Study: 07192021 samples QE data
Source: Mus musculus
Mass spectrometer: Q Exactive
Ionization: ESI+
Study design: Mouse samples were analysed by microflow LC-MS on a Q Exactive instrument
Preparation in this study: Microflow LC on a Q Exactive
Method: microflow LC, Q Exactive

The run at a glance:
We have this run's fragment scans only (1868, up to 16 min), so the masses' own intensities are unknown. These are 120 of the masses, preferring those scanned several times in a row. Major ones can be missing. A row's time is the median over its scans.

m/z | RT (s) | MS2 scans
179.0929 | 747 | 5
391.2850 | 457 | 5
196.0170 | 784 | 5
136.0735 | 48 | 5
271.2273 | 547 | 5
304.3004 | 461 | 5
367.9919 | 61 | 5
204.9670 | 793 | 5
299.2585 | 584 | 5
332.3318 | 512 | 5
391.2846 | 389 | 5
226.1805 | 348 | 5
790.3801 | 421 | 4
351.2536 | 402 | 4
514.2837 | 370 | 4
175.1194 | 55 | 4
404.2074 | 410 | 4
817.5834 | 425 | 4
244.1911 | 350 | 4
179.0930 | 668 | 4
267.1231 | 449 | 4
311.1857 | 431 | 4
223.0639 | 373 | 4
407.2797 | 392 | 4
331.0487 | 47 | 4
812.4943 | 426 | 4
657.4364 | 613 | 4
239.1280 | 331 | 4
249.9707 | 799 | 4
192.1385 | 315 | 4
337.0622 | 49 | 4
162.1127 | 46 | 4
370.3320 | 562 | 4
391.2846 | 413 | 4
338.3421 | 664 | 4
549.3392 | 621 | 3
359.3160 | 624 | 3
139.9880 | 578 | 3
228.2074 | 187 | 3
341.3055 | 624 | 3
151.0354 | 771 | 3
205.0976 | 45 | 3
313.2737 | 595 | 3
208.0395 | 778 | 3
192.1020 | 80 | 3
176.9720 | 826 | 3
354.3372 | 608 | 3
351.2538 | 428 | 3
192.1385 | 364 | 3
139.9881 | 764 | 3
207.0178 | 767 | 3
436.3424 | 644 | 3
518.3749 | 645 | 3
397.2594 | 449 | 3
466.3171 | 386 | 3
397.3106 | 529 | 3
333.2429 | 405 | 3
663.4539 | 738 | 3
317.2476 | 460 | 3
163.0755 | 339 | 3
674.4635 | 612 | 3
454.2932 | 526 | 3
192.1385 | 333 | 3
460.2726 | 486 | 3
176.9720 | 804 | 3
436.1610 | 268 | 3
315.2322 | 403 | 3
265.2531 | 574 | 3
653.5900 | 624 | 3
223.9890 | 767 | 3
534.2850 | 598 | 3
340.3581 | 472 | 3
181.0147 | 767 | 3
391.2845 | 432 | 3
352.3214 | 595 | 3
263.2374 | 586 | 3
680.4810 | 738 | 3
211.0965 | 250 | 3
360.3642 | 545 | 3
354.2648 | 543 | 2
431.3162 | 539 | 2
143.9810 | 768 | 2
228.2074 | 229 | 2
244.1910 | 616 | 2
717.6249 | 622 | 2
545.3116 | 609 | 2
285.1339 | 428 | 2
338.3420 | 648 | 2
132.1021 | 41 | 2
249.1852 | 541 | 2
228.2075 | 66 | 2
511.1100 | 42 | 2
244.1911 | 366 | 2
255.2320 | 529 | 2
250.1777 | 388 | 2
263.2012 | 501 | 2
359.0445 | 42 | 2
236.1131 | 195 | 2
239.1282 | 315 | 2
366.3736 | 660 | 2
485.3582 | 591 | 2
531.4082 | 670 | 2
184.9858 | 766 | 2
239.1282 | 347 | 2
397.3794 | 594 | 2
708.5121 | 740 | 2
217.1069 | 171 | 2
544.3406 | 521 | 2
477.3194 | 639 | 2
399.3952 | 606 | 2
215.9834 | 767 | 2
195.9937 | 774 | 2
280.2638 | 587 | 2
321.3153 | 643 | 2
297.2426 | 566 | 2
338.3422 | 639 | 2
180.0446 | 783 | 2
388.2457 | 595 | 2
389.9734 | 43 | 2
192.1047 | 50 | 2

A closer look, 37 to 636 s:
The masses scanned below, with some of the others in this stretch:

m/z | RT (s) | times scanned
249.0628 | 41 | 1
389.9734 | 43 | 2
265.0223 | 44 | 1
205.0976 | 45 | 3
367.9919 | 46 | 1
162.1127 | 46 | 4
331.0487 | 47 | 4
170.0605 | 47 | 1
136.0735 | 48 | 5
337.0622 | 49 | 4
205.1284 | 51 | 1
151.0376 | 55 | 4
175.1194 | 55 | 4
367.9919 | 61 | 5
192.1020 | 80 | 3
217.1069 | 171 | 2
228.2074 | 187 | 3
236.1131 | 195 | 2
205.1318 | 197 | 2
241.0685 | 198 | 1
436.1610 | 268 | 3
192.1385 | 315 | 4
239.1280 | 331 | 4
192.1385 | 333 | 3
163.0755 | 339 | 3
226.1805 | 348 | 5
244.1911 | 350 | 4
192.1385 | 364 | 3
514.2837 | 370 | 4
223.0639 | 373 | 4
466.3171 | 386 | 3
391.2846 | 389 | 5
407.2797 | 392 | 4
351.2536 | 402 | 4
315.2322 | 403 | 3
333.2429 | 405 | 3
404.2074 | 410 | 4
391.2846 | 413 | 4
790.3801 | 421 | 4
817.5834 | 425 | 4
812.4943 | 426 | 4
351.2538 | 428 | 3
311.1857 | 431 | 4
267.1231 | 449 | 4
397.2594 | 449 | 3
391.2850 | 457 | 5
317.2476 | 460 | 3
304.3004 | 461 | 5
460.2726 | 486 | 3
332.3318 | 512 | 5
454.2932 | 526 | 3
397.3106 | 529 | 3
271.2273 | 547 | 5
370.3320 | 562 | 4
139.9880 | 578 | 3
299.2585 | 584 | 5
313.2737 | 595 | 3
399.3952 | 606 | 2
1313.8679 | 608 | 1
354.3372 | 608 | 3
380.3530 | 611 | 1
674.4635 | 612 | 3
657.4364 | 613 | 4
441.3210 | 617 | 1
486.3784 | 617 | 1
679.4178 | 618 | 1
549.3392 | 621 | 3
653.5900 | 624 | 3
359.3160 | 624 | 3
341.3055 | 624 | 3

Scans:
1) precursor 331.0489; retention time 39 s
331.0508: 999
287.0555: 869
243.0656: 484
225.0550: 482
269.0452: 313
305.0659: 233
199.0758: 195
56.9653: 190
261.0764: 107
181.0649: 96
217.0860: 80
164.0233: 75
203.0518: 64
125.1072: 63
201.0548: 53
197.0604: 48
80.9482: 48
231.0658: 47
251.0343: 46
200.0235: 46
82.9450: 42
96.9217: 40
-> Probably not a sample metabolite as such: calcium adduct ion, CaC15H15O6+.

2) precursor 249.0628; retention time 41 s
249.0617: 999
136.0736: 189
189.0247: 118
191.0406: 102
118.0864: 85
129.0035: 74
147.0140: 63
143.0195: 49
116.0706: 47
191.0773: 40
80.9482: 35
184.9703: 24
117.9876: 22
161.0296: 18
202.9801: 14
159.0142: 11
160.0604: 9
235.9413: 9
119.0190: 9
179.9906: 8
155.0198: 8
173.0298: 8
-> Small ions: 118.0864 C5H12NO2+, 116.0706 C5H10NO2+.

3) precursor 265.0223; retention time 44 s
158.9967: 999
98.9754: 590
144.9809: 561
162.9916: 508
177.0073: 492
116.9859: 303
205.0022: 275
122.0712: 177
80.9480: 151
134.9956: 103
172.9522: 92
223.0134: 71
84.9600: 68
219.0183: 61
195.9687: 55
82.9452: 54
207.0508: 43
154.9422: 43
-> Probably not a sample metabolite as such: calcium adduct ion, CaC7H13O8+.

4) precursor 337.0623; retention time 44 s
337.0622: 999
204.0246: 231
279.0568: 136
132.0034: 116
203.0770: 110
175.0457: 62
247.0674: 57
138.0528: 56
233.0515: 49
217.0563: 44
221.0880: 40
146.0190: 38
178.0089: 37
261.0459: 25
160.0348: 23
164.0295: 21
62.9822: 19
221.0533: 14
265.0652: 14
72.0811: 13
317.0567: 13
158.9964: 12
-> Candidate ion formulas, none certain: C16H14N2NaO3S+, score 0.10. Small ions: 72.0811 C4H10N+.

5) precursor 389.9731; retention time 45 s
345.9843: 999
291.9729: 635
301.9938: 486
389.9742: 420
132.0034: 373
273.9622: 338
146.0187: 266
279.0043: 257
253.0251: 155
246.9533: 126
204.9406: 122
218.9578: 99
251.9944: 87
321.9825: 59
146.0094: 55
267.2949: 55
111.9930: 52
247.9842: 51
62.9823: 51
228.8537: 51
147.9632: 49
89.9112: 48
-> Losses from the precursor: CO2 to 345.9843.

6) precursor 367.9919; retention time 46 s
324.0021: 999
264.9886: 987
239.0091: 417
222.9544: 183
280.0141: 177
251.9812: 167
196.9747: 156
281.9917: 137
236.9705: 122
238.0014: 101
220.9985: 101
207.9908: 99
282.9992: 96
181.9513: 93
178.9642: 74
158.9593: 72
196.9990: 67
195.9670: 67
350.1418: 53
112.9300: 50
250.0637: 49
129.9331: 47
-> Reads as metal adduct ion.

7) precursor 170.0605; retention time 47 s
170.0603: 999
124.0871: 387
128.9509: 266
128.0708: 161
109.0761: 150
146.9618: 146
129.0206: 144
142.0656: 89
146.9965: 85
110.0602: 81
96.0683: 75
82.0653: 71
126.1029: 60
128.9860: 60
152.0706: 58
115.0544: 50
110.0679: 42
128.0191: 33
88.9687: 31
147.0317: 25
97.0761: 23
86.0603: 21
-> Ion formula C11H8NO+; adduct and structure open. This scan alone may not settle the call.

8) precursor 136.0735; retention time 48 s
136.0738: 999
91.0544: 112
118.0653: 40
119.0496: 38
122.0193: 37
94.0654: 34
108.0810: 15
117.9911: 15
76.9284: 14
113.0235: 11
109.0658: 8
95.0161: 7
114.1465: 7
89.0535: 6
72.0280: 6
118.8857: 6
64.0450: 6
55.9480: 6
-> Small ions: 94.0654 C6H8N+.

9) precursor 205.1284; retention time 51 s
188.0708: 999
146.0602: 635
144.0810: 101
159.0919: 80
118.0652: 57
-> No confident match or formula.

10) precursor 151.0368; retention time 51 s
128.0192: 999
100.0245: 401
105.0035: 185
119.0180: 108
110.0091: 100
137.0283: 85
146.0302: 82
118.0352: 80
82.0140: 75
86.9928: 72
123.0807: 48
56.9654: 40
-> Probably not a sample metabolite as such: magnesium adduct ion, MgC8H8Na+.

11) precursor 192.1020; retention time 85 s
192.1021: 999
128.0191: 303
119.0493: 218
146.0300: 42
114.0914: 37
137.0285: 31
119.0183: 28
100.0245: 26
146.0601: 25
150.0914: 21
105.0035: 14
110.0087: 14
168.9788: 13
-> Ion formula C11H14NO2+; adduct and structure open.

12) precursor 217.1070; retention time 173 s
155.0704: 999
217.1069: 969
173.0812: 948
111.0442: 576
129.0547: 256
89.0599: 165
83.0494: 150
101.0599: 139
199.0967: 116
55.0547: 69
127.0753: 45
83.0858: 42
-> [M+H]+ of C10H16O5; best candidate, uncertain: Lactone G (AA-DEG), O=C1CCCCC(=O)OCCOCCO1.
Peak assignments:
  55.0547 C4H7+
  83.0494 C5H7O+
  83.0858 C6H11+
  89.0599 C4H9O2+
  101.0599 C5H9O2+
  111.0442 C6H7O2+
  127.0753 C7H11O2+
  129.0547 C6H9O3+
  155.0704 C8H11O3+
  173.0812 C8H13O4+
  199.0967 C10H15O4+
  217.1069 C10H17O5+ (precursor)
Structure candidates for C10H16O5 [M+H]+, most likely first:
  Lactone G (AA-DEG), O=C1CCCCC(=O)OCCOCCO1 (0.62)
  none of these (0.38)

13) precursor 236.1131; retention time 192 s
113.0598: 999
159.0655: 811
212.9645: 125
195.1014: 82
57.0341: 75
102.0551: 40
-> [M+NH4]+ of C9H14O6; best candidate, uncertain: triacetin, CC(=O)OCC(COC(C)=O)OC(C)=O. Likely class: Carboxylic acids and derivatives.
Peak assignments:
  57.0341 C3H5O+
  113.0598 C6H9O2+
  159.0655 C7H11O4+
Structure candidates for C9H14O6 [M+NH4]+, most likely first:
  triacetin, CC(=O)OCC(COC(C)=O)OC(C)=O (0.63)
  1,1-diacetyloxypropan-2-yl acetate, CC(=O)OC(C)C(OC(C)=O)OC(C)=O (0.10)
  3,3-diacetyloxypropyl acetate, CC(=O)OCCC(OC(C)=O)OC(C)=O (0.03)
  none of these (0.24)

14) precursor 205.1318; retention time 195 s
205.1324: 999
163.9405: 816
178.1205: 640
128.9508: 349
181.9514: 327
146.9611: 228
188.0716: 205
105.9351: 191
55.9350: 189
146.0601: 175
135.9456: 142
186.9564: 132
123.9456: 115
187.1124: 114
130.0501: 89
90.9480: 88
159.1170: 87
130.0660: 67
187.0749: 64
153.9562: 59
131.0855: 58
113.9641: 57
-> Ion formula C10H18N2NaO+; adduct and structure open. Another ion of the same compound would help confirm this. Some main peaks are unassigned, so the spectrum may be mixed.

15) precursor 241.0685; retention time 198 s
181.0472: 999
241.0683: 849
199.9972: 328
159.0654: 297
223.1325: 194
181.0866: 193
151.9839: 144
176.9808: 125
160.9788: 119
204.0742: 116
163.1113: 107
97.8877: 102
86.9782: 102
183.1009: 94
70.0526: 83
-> Appears at about the same time as scan 13, and the two masses fit one molecule, C9H14O6, as [M+NH4]+ there and [M+Na]+ here. The ion is then C9H14NaO6+.

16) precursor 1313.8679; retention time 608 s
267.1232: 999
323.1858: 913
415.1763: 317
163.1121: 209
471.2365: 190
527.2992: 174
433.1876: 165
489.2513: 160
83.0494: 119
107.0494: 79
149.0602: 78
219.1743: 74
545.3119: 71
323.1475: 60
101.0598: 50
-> Likely CC(C)(C)c1cc(CCC(=O)OCC(CO)(CO)COC(=O)CCc2cc(C(C)(C)C)c(O)c(C(C)(C)C)c2)cc(C(C)(C)C)c1O (C39H60O8, [2M+H]+). Another ion of the same compound would help confirm this.
Peak assignments:
  83.0494 C5H7O+
  101.0598 C5H9O2+
  107.0494 C7H7O+ hydroxybenzyl
  149.0602 C9H9O2+
  163.1121 C11H15O+
  219.1743 C15H23O+
  267.1232 C14H19O5+
  323.1858 C18H27O5+
  415.1763 C23H27O7+
  433.1876 C23H29O8+

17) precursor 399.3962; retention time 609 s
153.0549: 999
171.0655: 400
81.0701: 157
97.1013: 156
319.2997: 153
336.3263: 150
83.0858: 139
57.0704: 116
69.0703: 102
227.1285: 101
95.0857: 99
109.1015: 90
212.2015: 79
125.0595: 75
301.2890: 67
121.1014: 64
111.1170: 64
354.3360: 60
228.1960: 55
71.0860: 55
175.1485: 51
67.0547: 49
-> Small ions: 171.0655 C8H11O4+, 153.0549 C8H9O3+, 125.0595 C7H9O2+, 121.1014 C9H13+, 111.1170 C8H15+, 109.1015 C8H13+, 97.1013 C7H13+, 95.0857 C7H11+, 83.0858 C6H11+, 81.0701 C6H9+, 71.0860 C5H11+, 69.0703 C5H9+, 57.0704 C4H9+.

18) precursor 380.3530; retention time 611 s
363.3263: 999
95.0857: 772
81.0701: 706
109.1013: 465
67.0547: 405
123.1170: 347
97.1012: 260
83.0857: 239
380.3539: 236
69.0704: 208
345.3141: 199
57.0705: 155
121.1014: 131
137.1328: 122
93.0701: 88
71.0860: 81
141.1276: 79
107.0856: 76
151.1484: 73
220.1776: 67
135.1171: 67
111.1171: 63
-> Likely formula C24H42O2 ([M+NH4]+, ion C24H46NO2+).
Peak assignments:
  57.0705 C4H9+
  67.0547 C5H7+
  69.0704 C5H9+
  71.0860 C5H11+
  81.0701 C6H9+
  83.0857 C6H11+
  93.0701 C7H9+
  95.0857 C7H11+
  97.1012 C7H13+
  107.0856 C8H11+
  109.1013 C8H13+
  111.1171 C8H15+
  121.1014 C9H13+
  123.1170 C9H15+
  135.1171 C10H15+
  137.1328 C10H17+
  141.1276 C9H17O+
  151.1484 C11H19+
  363.3263 C24H43O2+
  380.3539 C24H46NO2+ (precursor)

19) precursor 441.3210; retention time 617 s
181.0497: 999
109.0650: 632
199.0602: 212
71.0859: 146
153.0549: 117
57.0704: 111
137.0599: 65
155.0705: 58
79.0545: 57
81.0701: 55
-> Tentative composition C25H45O6+.
Peak assignments:
  57.0704 C4H9+
  71.0859 C5H11+
  79.0545 C6H7+
  81.0701 C6H9+
  109.0650 C7H9O+
  137.0599 C8H9O2+
  153.0549 C8H9O3+
  155.0705 C8H11O3+
  181.0497 C9H9O4+
  199.0602 C9H11O5+
Structure candidates for C25H44O6 [M+H]+, most likely first:
  3,4-bis(2-ethylhexoxycarbonyl)cyclohexane-1-carboxylic acid, CCCCC(CC)COC(=O)C1CCC(C(=O)O)CC1C(=O)OCC(CC)CCCC (0.09)
  3,5-bis(2-ethylhexoxycarbonyl)cyclohexane-1-carboxylic acid, CCCCC(CC)COC(=O)C1CC(C(=O)O)CC(C(=O)OCC(CC)CCCC)C1 (0.05)
  2,5-bis(2-ethylhexoxycarbonyl)cyclohexane-1-carboxylic acid, CCCCC(CC)COC(=O)C1CCC(C(=O)OCC(CC)CCCC)C(C(=O)O)C1 (0.05)
  CC(C)CCCCCOC(=O)C1CCC(C(=O)O)CC1C(=O)OCCCCCC(C)C (0.04)
  3,4-bis(octoxycarbonyl)cyclohexane-1-carboxylic acid, CCCCCCCCOC(=O)C1CCC(C(=O)O)CC1C(=O)OCCCCCCCC (0.03)
  none of these (0.74)

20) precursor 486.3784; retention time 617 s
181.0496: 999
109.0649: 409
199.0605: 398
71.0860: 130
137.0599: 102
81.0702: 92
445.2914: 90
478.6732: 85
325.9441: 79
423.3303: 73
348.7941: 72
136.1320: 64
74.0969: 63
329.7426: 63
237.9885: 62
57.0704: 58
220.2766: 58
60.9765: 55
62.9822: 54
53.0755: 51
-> Small ions: 109.0649 C7H9O+, 81.0702 C6H9+, 74.0969 C4H12N+, 71.0860 C5H11+, 57.0704 C4H9+.

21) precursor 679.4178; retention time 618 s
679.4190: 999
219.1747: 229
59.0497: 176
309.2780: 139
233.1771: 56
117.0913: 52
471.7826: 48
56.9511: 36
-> Tentative composition C39H60NaO8+. This scan alone may not settle the call.
Peak assignments:
  59.0497 C3H7O+
  117.0913 C6H13O2+
  219.1747 C15H23O+
  679.4190 C39H60NaO8+ (precursor)
Structure candidates for C39H60O8 [M+Na]+, most likely first:
  CC(C)(C)c1cc(CCC(=O)OCC(CO)(CO)COC(=O)CCc2cc(C(C)(C)C)c(O)c(C(C)(C)C)c2)cc(C(C)(C)C)c1O (0.24)
  none of these (0.76)

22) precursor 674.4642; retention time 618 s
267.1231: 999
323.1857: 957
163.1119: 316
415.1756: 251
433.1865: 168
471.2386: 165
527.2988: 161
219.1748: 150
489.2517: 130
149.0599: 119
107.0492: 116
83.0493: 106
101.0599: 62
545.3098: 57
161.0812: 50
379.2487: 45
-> Comes out with scan 16, and together they fit one molecule, C39H60O8, as [2M+H]+ there and [M+NH4]+ here. Likely CC(C)(C)c1cc(CCC(=O)OCC(CO)(CO)COC(=O)CCc2cc(C(C)(C)C)c(O)c(C(C)(C)C)c2)cc(C(C)(C)C)c1O (C39H60O8, [M+NH4]+).
Peak assignments:
  83.0493 C5H7O+
  101.0599 C5H9O2+
  107.0492 C7H7O+ hydroxybenzyl
  149.0599 C9H9O2+
  161.0812 C7H13O4+
  163.1119 C11H15O+
  219.1748 C15H23O+
  267.1231 C14H19O5+
  323.1857 C18H27O5+
  379.2487 C22H35O5+
  433.1865 C23H29O8+
  545.3098 C31H45O8+
Structure candidates for C39H60O8 [M+NH4]+, most likely first:
  CC(C)(C)c1cc(CCC(=O)OCC(CO)(CO)COC(=O)CCc2cc(C(C)(C)C)c(O)c(C(C)(C)C)c2)cc(C(C)(C)C)c1O (0.77)
  none of these (0.23)

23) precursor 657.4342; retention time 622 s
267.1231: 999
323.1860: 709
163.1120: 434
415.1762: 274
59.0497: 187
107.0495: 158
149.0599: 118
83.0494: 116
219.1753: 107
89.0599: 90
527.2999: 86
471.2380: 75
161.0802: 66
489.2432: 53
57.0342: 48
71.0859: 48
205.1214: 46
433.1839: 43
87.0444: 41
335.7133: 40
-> [M+H]+ of C39H60O8; best candidate, uncertain: CC(C)(C)c1cc(CCC(=O)OCC(CO)(CO)COC(=O)CCc2cc(C(C)(C)C)c(O)c(C(C)(C)C)c2)cc(C(C)(C)C)c1O.
Peak assignments:
  57.0342 C3H5O+
  59.0497 C3H7O+
  71.0859 C5H11+
  83.0494 C5H7O+
  87.0444 C4H7O2+
  107.0495 C7H7O+
  149.0599 C9H9O2+
  161.0802 C7H13O4+
  163.1120 C11H15O+
  219.1753 C15H23O+
  267.1231 C14H19O5+
  323.1860 C18H27O5+
  415.1762 C23H27O7+
  471.2380 C27H35O7+
  527.2999 C31H43O7+
Structure candidates for C39H60O8 [M+H]+, most likely first:
  CC(C)(C)c1cc(CCC(=O)OCC(CO)(CO)COC(=O)CCc2cc(C(C)(C)C)c(O)c(C(C)(C)C)c2)cc(C(C)(C)C)c1O (0.60)
  CC(C)(C)c1cc(CCC(=O)OCC(C)(COC(=O)CCc2cc(C(C)(C)C)c(O)c(C(C)(C)C)c2)C(O)O)cc(C(C)(C)C)c1O (0.07)
  none of these (0.33)

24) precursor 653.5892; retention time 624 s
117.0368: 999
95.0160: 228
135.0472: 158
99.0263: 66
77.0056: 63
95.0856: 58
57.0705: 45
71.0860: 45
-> Candidate ion formulas, none certain: C41H81O3S+, score 0.22. Small ions: 95.0856 C7H11+.

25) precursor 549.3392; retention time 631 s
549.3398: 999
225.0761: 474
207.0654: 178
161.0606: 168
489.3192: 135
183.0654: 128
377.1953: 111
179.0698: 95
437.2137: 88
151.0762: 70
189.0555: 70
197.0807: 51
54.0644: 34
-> Losses from the precursor: C2H4O2 to 489.3192. Small ions: 151.0762 C9H11O2+.

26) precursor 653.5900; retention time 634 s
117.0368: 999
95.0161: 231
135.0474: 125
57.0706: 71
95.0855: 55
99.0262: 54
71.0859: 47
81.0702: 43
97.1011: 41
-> Candidate ion formulas, none certain: C41H81O3S+, score 0.16. Small ions: 95.0855 C7H11+, 57.0706 C4H9+.

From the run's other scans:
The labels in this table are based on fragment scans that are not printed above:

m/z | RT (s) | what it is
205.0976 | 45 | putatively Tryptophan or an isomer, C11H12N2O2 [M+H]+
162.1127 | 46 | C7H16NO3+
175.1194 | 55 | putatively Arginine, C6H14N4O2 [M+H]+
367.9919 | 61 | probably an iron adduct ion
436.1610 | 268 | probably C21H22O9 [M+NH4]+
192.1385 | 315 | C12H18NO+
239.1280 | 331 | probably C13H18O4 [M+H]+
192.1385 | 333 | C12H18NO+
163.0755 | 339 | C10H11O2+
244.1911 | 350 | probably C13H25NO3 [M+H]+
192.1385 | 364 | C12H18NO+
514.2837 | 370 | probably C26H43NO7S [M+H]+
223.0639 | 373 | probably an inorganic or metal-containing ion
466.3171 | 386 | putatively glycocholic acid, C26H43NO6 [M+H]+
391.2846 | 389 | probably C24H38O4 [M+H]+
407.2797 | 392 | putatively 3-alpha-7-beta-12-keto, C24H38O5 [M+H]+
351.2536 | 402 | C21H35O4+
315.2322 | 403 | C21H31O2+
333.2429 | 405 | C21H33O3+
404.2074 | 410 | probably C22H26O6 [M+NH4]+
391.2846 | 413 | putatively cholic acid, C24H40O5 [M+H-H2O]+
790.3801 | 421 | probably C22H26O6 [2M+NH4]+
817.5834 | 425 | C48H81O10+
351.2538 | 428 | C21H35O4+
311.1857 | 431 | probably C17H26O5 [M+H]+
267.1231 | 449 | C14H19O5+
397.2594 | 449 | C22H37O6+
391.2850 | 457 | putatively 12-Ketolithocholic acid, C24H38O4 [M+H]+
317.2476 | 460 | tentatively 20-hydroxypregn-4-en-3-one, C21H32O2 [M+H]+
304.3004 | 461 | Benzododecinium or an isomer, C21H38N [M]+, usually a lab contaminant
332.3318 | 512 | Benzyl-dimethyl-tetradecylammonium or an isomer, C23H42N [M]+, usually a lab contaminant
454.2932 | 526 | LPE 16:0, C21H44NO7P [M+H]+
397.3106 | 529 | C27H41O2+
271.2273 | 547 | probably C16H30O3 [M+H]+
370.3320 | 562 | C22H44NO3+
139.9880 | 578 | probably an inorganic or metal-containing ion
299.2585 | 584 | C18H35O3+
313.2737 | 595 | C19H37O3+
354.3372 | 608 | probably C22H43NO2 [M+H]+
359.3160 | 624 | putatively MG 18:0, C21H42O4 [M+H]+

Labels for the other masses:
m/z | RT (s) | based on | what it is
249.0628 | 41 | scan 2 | unknown
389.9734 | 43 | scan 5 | unknown
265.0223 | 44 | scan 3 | probably a calcium adduct ion
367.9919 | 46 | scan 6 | probably a metal adduct ion
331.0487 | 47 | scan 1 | probably a calcium adduct ion
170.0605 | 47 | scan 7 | probably C11H8NO+
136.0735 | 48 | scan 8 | unknown
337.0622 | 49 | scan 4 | unknown
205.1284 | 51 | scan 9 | unknown
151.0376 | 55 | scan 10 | probably a magnesium adduct ion
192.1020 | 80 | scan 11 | probably C11H14NO2+
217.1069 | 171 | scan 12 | tentatively Lactone G (AA-DEG), C10H16O5 [M+H]+, usually a lab contaminant
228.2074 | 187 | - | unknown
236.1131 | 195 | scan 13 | tentatively triacetin, C9H14O6 [M+NH4]+
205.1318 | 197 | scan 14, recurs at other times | probably C10H18N2NaO+ (the spectrum may be mixed) (perhaps background, or a peak's tail)
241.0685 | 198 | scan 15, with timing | probably [M+Na]+ of the molecule that gives 236.1131 (tentatively triacetin)
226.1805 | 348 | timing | probably [M+H-H2O]+ of the molecule that gives 244.1911 (C13H25NO3)
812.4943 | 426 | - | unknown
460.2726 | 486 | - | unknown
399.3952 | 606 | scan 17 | unknown
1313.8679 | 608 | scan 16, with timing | probably [2M+H]+ of the molecule that gives 674.4635 (C39H60O8), usually a lab contaminant
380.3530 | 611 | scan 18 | probably C24H42O2 [M+NH4]+
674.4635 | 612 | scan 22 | likely CC(C)(C)c1cc(CCC(=O)OCC(CO)(CO)COC(=O)CCc2cc(C(C)(C)C)c(O)c(C(C)(C)C)c2)cc(C(C)(C)C)c1O, C39H60O8 [M+NH4]+, usually a lab contaminant
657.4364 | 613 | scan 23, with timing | probably [M+H]+ of the molecule that gives 674.4635 (C39H60O8), usually a lab contaminant
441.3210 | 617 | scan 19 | tentatively C25H45O6+
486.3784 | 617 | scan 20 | unknown
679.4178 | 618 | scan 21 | tentatively C39H60NaO8+
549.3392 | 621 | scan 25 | unknown
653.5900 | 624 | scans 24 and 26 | unknown
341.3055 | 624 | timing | probably [M+H-H2O]+ of the molecule that gives 359.3160 (putatively MG 18:0)

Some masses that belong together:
- At 195 s, 2 masses probably come from one molecule, tentatively triacetin (C9H14O6): 236.1131 [M+NH4]+ and 241.0685 [M+Na]+.
- At 350 s, 2 masses probably come from one molecule, C13H25NO3: 244.1911 [M+H]+ and 226.1805 [M+H-H2O]+.
- At 612 s, 3 masses probably come from one molecule, likely CC(C)(C)c1cc(CCC(=O)OCC(CO)(CO)COC(=O)CCc2cc(C(C)(C)C)c(O)c(C(C)(C)C)c2)cc(C(C)(C)C)c1O (C39H60O8), usually a lab contaminant: 674.4635 [M+NH4]+, 657.4364 [M+H]+ and 1313.8679 [2M+H]+.
- At 624 s, 2 masses probably come from one molecule, putatively MG 18:0 (C21H42O4): 359.3160 [M+H]+ and 341.3055 [M+H-H2O]+.